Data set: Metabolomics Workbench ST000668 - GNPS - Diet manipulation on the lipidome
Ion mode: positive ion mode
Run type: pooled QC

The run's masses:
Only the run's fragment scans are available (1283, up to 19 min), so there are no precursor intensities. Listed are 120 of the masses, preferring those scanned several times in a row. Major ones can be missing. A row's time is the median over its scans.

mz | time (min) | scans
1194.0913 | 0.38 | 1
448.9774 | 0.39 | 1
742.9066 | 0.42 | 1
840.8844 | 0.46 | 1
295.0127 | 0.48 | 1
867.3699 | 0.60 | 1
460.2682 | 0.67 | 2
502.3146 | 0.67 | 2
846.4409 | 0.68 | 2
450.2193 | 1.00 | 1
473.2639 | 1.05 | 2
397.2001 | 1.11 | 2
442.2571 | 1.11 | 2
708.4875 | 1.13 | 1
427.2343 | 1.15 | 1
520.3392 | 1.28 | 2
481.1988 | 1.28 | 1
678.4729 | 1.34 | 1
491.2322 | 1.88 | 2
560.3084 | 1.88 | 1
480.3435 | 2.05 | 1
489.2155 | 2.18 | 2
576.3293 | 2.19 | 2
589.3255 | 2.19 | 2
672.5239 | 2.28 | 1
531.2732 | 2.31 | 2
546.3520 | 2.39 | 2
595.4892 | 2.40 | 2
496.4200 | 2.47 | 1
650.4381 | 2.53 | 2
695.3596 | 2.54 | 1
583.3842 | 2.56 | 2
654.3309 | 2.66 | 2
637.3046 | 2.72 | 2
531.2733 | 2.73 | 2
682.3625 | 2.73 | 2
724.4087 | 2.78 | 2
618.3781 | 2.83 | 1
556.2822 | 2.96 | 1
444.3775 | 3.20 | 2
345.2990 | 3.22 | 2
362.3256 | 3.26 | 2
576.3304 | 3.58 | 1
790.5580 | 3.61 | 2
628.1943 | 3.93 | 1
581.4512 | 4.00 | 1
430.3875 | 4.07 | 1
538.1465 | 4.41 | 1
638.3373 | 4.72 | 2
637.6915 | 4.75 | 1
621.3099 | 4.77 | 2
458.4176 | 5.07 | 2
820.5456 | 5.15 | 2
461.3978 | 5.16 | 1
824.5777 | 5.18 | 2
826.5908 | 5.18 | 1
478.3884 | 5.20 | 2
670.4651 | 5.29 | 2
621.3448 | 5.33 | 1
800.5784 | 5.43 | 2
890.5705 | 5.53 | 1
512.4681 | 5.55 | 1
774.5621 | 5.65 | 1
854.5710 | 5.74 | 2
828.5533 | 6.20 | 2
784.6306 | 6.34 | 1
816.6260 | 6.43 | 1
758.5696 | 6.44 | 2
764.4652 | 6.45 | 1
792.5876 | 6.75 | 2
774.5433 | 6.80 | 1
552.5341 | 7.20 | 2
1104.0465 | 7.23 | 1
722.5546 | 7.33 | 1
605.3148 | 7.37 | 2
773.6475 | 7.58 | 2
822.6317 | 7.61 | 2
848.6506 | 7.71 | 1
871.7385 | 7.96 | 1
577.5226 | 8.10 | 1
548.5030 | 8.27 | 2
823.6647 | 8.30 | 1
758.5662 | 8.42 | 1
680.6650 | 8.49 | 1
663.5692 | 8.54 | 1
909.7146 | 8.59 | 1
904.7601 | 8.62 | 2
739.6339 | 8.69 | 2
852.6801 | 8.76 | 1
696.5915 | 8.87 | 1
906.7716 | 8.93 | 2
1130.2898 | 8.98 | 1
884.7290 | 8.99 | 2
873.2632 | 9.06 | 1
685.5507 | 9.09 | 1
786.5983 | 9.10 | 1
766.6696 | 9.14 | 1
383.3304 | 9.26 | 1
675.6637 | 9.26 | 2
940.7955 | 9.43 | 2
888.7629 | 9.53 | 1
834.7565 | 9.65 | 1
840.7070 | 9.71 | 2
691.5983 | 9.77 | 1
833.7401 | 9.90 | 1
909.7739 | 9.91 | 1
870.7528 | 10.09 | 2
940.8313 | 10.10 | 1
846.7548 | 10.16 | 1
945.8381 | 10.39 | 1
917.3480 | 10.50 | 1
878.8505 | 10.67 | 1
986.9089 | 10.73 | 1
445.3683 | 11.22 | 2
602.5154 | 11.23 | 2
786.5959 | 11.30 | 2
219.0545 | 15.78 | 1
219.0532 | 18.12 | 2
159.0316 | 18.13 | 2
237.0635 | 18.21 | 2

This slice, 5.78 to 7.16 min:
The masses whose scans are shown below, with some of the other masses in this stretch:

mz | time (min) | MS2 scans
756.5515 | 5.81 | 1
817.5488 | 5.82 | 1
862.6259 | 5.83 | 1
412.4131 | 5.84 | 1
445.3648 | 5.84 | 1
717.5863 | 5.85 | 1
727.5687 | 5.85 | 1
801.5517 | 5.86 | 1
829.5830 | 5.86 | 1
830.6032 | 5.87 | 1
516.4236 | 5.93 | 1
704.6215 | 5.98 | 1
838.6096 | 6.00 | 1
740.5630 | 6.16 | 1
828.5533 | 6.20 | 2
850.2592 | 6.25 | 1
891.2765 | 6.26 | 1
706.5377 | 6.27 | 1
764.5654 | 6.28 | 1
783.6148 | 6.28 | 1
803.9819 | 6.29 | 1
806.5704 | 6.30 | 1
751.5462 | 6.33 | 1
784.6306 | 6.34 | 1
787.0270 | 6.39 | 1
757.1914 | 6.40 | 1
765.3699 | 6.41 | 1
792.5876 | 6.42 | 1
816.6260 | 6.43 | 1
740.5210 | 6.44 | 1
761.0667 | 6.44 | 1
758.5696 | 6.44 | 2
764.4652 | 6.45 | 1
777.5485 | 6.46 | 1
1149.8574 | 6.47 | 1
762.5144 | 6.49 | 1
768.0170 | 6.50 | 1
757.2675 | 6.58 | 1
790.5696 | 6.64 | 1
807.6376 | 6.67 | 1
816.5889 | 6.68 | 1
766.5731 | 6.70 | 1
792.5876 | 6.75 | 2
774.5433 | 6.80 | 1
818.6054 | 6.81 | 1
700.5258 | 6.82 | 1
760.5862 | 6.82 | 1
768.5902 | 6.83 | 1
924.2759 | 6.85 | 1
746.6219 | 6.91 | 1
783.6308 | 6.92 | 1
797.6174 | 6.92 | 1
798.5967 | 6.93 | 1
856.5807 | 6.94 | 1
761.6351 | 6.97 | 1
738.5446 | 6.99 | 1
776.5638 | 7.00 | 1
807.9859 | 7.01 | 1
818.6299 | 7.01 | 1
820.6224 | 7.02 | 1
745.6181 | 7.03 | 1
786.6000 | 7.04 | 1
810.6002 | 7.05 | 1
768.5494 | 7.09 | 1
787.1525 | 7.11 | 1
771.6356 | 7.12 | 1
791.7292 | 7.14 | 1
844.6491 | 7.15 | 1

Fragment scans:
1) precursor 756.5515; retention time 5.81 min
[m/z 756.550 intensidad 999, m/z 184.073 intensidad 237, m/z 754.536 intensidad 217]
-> Ion C42H79NO8P+, likely [M+H]+ of C42H78NO8P; structure open. Class: Glycerophospholipids. A better scan would help confirm this.
Peak formulas, by exact mass: 756.550 C42H79NO8P+ (precursor) | 184.073 C5H15NO4P+

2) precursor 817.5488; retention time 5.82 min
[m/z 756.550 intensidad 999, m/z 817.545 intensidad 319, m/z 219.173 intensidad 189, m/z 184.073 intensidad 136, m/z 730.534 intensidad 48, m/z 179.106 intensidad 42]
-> Ion formula probably C46H78N2O8P+. A better scan would help confirm this.

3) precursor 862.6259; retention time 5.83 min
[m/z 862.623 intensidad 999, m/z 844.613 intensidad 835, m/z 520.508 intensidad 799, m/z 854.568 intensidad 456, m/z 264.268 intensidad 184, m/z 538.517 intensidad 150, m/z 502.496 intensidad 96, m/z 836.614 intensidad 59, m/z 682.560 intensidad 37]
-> Tentatively the lipid Hex2Cer 34:1;O2 (C46H87NO13, [M+H]+).
Peak formulas, by exact mass: 862.623 C46H88NO13+ (precursor) | 844.613 C46H86NO12+ loss of H2O | 836.614 C44H86NO13+ loss of C2H2 | 682.560 C40H76NO7+ loss of C6H12O6 | 538.517 C34H68NO3+ | 520.508 C34H66NO2+ | 502.496 C34H64NO+ | 264.268 C18H34N+

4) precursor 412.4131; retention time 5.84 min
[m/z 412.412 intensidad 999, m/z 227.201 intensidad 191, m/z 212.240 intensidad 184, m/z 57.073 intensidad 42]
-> Ion formula probably C26H54NO2+.

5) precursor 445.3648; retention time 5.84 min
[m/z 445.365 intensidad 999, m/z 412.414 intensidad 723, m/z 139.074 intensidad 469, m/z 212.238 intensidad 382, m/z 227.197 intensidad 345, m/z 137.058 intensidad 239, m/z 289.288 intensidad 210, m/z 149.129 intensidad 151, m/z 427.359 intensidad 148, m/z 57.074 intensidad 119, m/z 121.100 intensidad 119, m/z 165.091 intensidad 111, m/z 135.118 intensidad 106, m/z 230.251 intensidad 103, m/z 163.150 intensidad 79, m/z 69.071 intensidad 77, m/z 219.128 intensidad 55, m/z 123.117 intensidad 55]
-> Composition C29H49O3+; not identified further. A better scan would help confirm this.

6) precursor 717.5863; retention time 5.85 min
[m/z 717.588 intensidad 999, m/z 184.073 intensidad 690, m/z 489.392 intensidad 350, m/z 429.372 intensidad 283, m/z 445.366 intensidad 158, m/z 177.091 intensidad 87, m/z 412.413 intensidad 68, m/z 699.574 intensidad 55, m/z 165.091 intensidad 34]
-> Lipid: SM 35:1;O2 (C40H81N2O6P, [M+H]+).
Peak formulas, by exact mass: 717.588 C40H82N2O6P+ (precursor) | 412.413 C26H54NO2+ | 184.073 C5H15NO4P+ | 177.091 C11H13O2+ | 165.091 C10H13O2+

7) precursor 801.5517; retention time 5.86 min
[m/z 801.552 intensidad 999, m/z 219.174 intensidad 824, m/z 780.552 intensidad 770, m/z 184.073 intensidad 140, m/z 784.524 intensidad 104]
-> [M+NH4]+ of C48H69N3O6, probably Irganox 3114, CC(C)(C)c1cc(Cn2c(=O)n(Cc3cc(C(C)(C)C)c(O)c(C(C)(C)C)c3)c(=O)n(Cc3cc(C(C)(C)C)c(O)c(C(C)(C)C)c3)c2=O)cc(C(C)(C)C)c1O. Class: Benzene and substituted derivatives. A better scan would help confirm this.
Peak formulas, by exact mass: 801.552 C48H73N4O6+ (precursor) | 784.524 C48H70N3O6+ loss of NH3 | 219.174 C15H23O+ (piece *Cc1cc(C(C)(C)C)c(O)c(C(C)(C)C)c1)
Structure candidates for C48H69N3O6 [M+NH4]+, most likely first: Irganox 3114, CC(C)(C)c1cc(Cn2c(=O)n(Cc3cc(C(C)(C)C)c(O)c(C(C)(C)C)c3)c(=O)n(Cc3cc(C(C)(C)C)c(O)c(C(C)(C)C)c3)c2=O)cc(C(C)(C)C)c1O: 0.76 | none of these: 0.24

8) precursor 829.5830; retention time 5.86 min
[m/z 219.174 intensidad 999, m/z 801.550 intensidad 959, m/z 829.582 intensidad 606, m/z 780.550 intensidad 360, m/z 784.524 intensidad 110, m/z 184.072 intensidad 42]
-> Mass differences fit C2H4 to 801.550, C2H7N to 784.524. No confident formula. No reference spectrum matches.

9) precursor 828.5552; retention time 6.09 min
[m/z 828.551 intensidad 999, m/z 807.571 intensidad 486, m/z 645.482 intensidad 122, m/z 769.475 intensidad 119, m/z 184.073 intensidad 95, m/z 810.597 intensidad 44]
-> Ion formula probably C46H80NNaO8P+.

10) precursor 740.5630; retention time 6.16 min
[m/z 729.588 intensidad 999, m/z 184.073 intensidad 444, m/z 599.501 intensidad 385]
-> Ion formula probably C42H79NO7P+. A better scan would help confirm this.

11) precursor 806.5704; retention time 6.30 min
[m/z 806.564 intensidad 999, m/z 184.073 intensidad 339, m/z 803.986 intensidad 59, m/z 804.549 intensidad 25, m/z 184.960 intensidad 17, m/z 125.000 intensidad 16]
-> phosphatidylcholine; PC 38:6; C46H80NO8P; [M+H]+.
Peak formulas, by exact mass: 806.564 C46H81NO8P+ (precursor) | 184.073 C5H15NO4P+ | 125.000 C2H6O4P+

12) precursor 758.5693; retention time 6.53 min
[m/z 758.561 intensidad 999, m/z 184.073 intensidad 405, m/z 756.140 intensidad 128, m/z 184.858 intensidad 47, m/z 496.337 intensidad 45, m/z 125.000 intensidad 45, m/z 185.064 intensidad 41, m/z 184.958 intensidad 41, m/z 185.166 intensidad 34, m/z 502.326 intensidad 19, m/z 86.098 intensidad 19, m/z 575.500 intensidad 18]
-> Level 3: PC 34:2 | C42H80NO8P | [M+H]+. Only the total of carbons and double bonds is known.
Peak formulas, by exact mass: 758.561 C42H81NO8P+ (precursor) | 575.500 C37H67O4+ loss of C5H14NO4P | 502.326 C26H49NO6P+ | 496.337 C24H51NO7P+ | 184.073 C5H15NO4P+ | 125.000 C2H6O4P+ | 86.098 C5H12N+

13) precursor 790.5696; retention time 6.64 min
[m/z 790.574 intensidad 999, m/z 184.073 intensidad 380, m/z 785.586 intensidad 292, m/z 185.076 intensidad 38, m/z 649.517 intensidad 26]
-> Lipid: PC O-38:7 (C46H80NO7P, [M+H]+).
Peak formulas, by exact mass: 790.574 C46H81NO7P+ (precursor) | 184.073 C5H15NO4P+

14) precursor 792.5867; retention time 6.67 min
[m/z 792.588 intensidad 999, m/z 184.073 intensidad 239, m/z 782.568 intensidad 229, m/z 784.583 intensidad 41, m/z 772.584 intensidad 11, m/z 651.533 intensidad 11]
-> ether phosphatidylcholine; PC O-38:6; C46H82NO7P; [M+H]+.
Peak formulas, by exact mass: 792.588 C46H83NO7P+ (precursor) | 184.073 C5H15NO4P+

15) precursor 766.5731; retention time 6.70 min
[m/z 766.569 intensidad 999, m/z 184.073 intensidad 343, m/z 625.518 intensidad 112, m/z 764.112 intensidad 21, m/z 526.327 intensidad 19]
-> ether phosphatidylcholine; PC O-36:5; C44H80NO7P; [M+H]+.
Peak formulas, by exact mass: 766.569 C44H81NO7P+ (precursor) | 526.327 C28H49NO6P+ | 184.073 C5H15NO4P+

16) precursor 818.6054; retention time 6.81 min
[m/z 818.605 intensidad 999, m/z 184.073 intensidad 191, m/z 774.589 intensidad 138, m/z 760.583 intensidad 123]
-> Level 3: PC O-40:7 | C48H84NO7P | [M+H]+.
Peak formulas, by exact mass: 818.605 C48H85NO7P+ (precursor) | 774.589 C47H83O6P+• | 184.073 C5H15NO4P+

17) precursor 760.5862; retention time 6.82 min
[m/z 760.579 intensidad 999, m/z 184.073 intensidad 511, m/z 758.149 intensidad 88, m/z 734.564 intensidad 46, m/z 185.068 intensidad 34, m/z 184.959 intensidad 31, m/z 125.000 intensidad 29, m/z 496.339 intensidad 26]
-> Lipid: PC 34:1 (C42H82NO8P, [M+H]+).
Peak formulas, by exact mass: 760.579 C42H83NO8P+ (precursor) | 734.564 C40H81NO8P+ loss of C2H2 | 496.339 C24H51NO7P+ | 184.073 C5H15NO4P+ | 125.000 C2H6O4P+

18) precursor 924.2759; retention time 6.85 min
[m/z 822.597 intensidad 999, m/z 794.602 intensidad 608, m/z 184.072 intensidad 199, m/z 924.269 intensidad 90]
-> Likely siloxane background ion. A better scan would help confirm this.

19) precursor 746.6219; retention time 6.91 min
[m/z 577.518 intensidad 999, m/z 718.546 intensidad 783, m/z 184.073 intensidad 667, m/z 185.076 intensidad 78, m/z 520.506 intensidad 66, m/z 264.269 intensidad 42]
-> Ion formula probably C42H86N2O6P+. The selected precursor is its M+1 isotope peak.

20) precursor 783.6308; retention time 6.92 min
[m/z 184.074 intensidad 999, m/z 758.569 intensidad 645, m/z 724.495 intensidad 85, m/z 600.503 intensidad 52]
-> Ion C45H88N2O6P+, likely [M+H]+ of C45H87N2O6P; structure open.
Peak formulas, by exact mass: 184.074 C5H15NO4P+

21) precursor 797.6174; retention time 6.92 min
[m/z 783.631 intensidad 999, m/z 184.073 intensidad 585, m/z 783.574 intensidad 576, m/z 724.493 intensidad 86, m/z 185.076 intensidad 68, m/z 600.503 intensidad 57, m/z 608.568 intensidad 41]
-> Ion formula probably C45H86N2O7P+. This ion alone may not settle the call.

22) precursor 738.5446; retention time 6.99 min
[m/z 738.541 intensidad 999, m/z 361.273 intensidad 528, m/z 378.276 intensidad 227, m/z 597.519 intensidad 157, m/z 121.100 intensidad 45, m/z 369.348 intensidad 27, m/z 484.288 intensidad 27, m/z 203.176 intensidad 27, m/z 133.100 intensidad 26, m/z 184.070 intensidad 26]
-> Ion C42H77NO7P+, likely [M+H]+ of C42H76NO7P; structure open. Class: Glycerophospholipids.
Peak formulas, by exact mass: 738.541 C42H77NO7P+ (precursor) | 361.273 C23H37O3+ | 133.100 C10H13+

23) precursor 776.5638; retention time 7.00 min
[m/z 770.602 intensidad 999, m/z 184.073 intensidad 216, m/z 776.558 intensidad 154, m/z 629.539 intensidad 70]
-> Ion formula probably C45H79NO7P+. A better scan would help confirm this. Much of the strong signal is not assigned to this ion.

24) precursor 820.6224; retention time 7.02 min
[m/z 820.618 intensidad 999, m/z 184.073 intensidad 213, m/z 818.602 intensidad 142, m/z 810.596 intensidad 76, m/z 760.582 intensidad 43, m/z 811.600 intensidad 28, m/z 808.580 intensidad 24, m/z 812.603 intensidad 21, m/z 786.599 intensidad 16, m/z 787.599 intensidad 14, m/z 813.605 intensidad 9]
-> ether phosphatidylcholine; PC O-40:6; C48H86NO7P; [M+H]+.
Peak formulas, by exact mass: 820.618 C48H87NO7P+ (precursor) | 184.073 C5H15NO4P+

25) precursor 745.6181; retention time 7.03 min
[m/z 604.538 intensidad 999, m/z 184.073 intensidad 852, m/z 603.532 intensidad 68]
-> Lipid: SM 37:1;O2 (C42H85N2O6P, [M+H]+). Only the total of carbons and double bonds is known.
Peak formulas, by exact mass: 184.073 C5H15NO4P+

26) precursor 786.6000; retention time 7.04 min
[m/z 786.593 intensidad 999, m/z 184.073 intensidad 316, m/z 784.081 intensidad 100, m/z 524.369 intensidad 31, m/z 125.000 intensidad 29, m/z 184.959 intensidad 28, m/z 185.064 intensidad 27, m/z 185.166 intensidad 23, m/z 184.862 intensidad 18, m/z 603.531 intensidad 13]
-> [M+H]+ of PC 36:2, C44H84NO8P (rule-based lipid annotation).
Peak formulas, by exact mass: 786.593 C44H85NO8P+ (precursor) | 603.531 C39H71O4+ loss of C5H14NO4P | 524.369 C26H55NO7P+ | 184.073 C5H15NO4P+ | 125.000 C2H6O4P+

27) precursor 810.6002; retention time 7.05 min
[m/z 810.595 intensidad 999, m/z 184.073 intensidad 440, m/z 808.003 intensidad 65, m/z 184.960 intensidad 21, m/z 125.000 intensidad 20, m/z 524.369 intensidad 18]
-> [M+H]+ of PC 38:4, C46H84NO8P (rule-based lipid annotation).
Peak formulas, by exact mass: 810.595 C46H85NO8P+ (precursor) | 524.369 C26H55NO7P+ | 184.073 C5H15NO4P+ | 125.000 C2H6O4P+

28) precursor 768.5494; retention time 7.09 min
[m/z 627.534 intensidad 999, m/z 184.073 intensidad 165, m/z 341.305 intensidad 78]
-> Ion formula probably C43H79NO8P+. Class: Glycerophospholipids.
Peak formulas, by exact mass: 627.534 C41H71O4+ loss of C2H8NO4P | 341.305 C21H41O3+ | 184.073 C5H15NO4P+

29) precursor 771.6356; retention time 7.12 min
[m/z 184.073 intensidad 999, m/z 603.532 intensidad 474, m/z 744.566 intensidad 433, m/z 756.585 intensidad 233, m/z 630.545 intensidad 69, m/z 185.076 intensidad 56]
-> sphingomyelin; SM 39:2;O2; C44H87N2O6P; [M+H]+.
Peak formulas, by exact mass: 184.073 C5H15NO4P+

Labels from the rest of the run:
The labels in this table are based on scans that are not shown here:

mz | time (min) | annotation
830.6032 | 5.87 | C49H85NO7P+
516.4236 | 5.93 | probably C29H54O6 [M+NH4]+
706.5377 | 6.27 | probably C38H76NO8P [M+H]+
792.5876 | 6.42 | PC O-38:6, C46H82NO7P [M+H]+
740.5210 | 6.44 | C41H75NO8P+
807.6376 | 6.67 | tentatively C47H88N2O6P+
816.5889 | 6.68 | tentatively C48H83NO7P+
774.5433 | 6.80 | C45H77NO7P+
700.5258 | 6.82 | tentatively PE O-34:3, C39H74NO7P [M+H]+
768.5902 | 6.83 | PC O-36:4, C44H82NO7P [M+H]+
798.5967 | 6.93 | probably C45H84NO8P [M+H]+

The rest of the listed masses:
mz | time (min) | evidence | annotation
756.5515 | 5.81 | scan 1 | probably C42H78NO8P [M+H]+
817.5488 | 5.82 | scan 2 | tentatively C46H78N2O8P+
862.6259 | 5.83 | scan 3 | tentatively Hex2Cer 34:1;O2, C46H87NO13 [M+H]+
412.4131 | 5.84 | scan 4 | tentatively C26H54NO2+
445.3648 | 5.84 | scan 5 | probably C29H49O3+
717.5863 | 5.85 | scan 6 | SM 35:1;O2, C40H81N2O6P [M+H]+
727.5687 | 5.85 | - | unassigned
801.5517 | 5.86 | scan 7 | likely Irganox 3114, C48H69N3O6 [M+NH4]+, usually a lab contaminant
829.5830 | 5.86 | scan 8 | unassigned
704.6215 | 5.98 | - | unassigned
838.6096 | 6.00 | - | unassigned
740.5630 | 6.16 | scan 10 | tentatively C42H79NO7P+
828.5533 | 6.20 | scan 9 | tentatively C46H80NNaO8P+
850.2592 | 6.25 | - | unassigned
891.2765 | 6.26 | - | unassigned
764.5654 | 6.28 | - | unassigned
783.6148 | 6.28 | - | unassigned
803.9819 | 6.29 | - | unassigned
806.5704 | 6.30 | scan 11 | PC 38:6, C46H80NO8P [M+H]+
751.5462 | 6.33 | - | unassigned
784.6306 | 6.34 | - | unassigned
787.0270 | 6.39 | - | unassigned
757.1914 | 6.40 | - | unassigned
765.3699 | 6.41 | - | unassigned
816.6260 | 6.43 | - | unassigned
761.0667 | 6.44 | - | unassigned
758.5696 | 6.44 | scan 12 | PC 34:2, C42H80NO8P [M+H]+
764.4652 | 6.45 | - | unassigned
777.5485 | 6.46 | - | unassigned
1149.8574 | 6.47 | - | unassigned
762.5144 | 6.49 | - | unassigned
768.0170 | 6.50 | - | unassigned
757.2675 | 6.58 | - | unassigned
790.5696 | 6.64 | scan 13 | PC O-38:7, C46H80NO7P [M+H]+
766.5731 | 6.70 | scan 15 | PC O-36:5, C44H80NO7P [M+H]+
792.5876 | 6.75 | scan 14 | PC O-38:6, C46H82NO7P [M+H]+
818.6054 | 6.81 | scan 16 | PC O-40:7, C48H84NO7P [M+H]+
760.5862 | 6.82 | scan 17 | PC 34:1, C42H82NO8P [M+H]+
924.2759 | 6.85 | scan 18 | probably a siloxane background ion
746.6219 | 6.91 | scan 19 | perhaps an isotope peak of C42H86N2O6P+
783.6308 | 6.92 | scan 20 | probably C45H87N2O6P [M+H]+
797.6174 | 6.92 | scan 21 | tentatively C45H86N2O7P+
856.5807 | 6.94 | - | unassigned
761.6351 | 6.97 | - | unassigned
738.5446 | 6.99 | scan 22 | probably C42H76NO7P [M+H]+
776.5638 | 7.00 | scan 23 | tentatively C45H79NO7P+ (the spectrum may be mixed)
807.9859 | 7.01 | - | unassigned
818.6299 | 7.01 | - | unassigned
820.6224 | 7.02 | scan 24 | PC O-40:6, C48H86NO7P [M+H]+
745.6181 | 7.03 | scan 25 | SM 37:1;O2, C42H85N2O6P [M+H]+
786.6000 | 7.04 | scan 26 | PC 36:2, C44H84NO8P [M+H]+
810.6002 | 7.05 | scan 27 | PC 38:4, C46H84NO8P [M+H]+
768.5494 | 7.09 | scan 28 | tentatively C43H79NO8P+
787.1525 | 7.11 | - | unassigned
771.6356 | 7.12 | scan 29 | SM 39:2;O2, C44H87N2O6P [M+H]+
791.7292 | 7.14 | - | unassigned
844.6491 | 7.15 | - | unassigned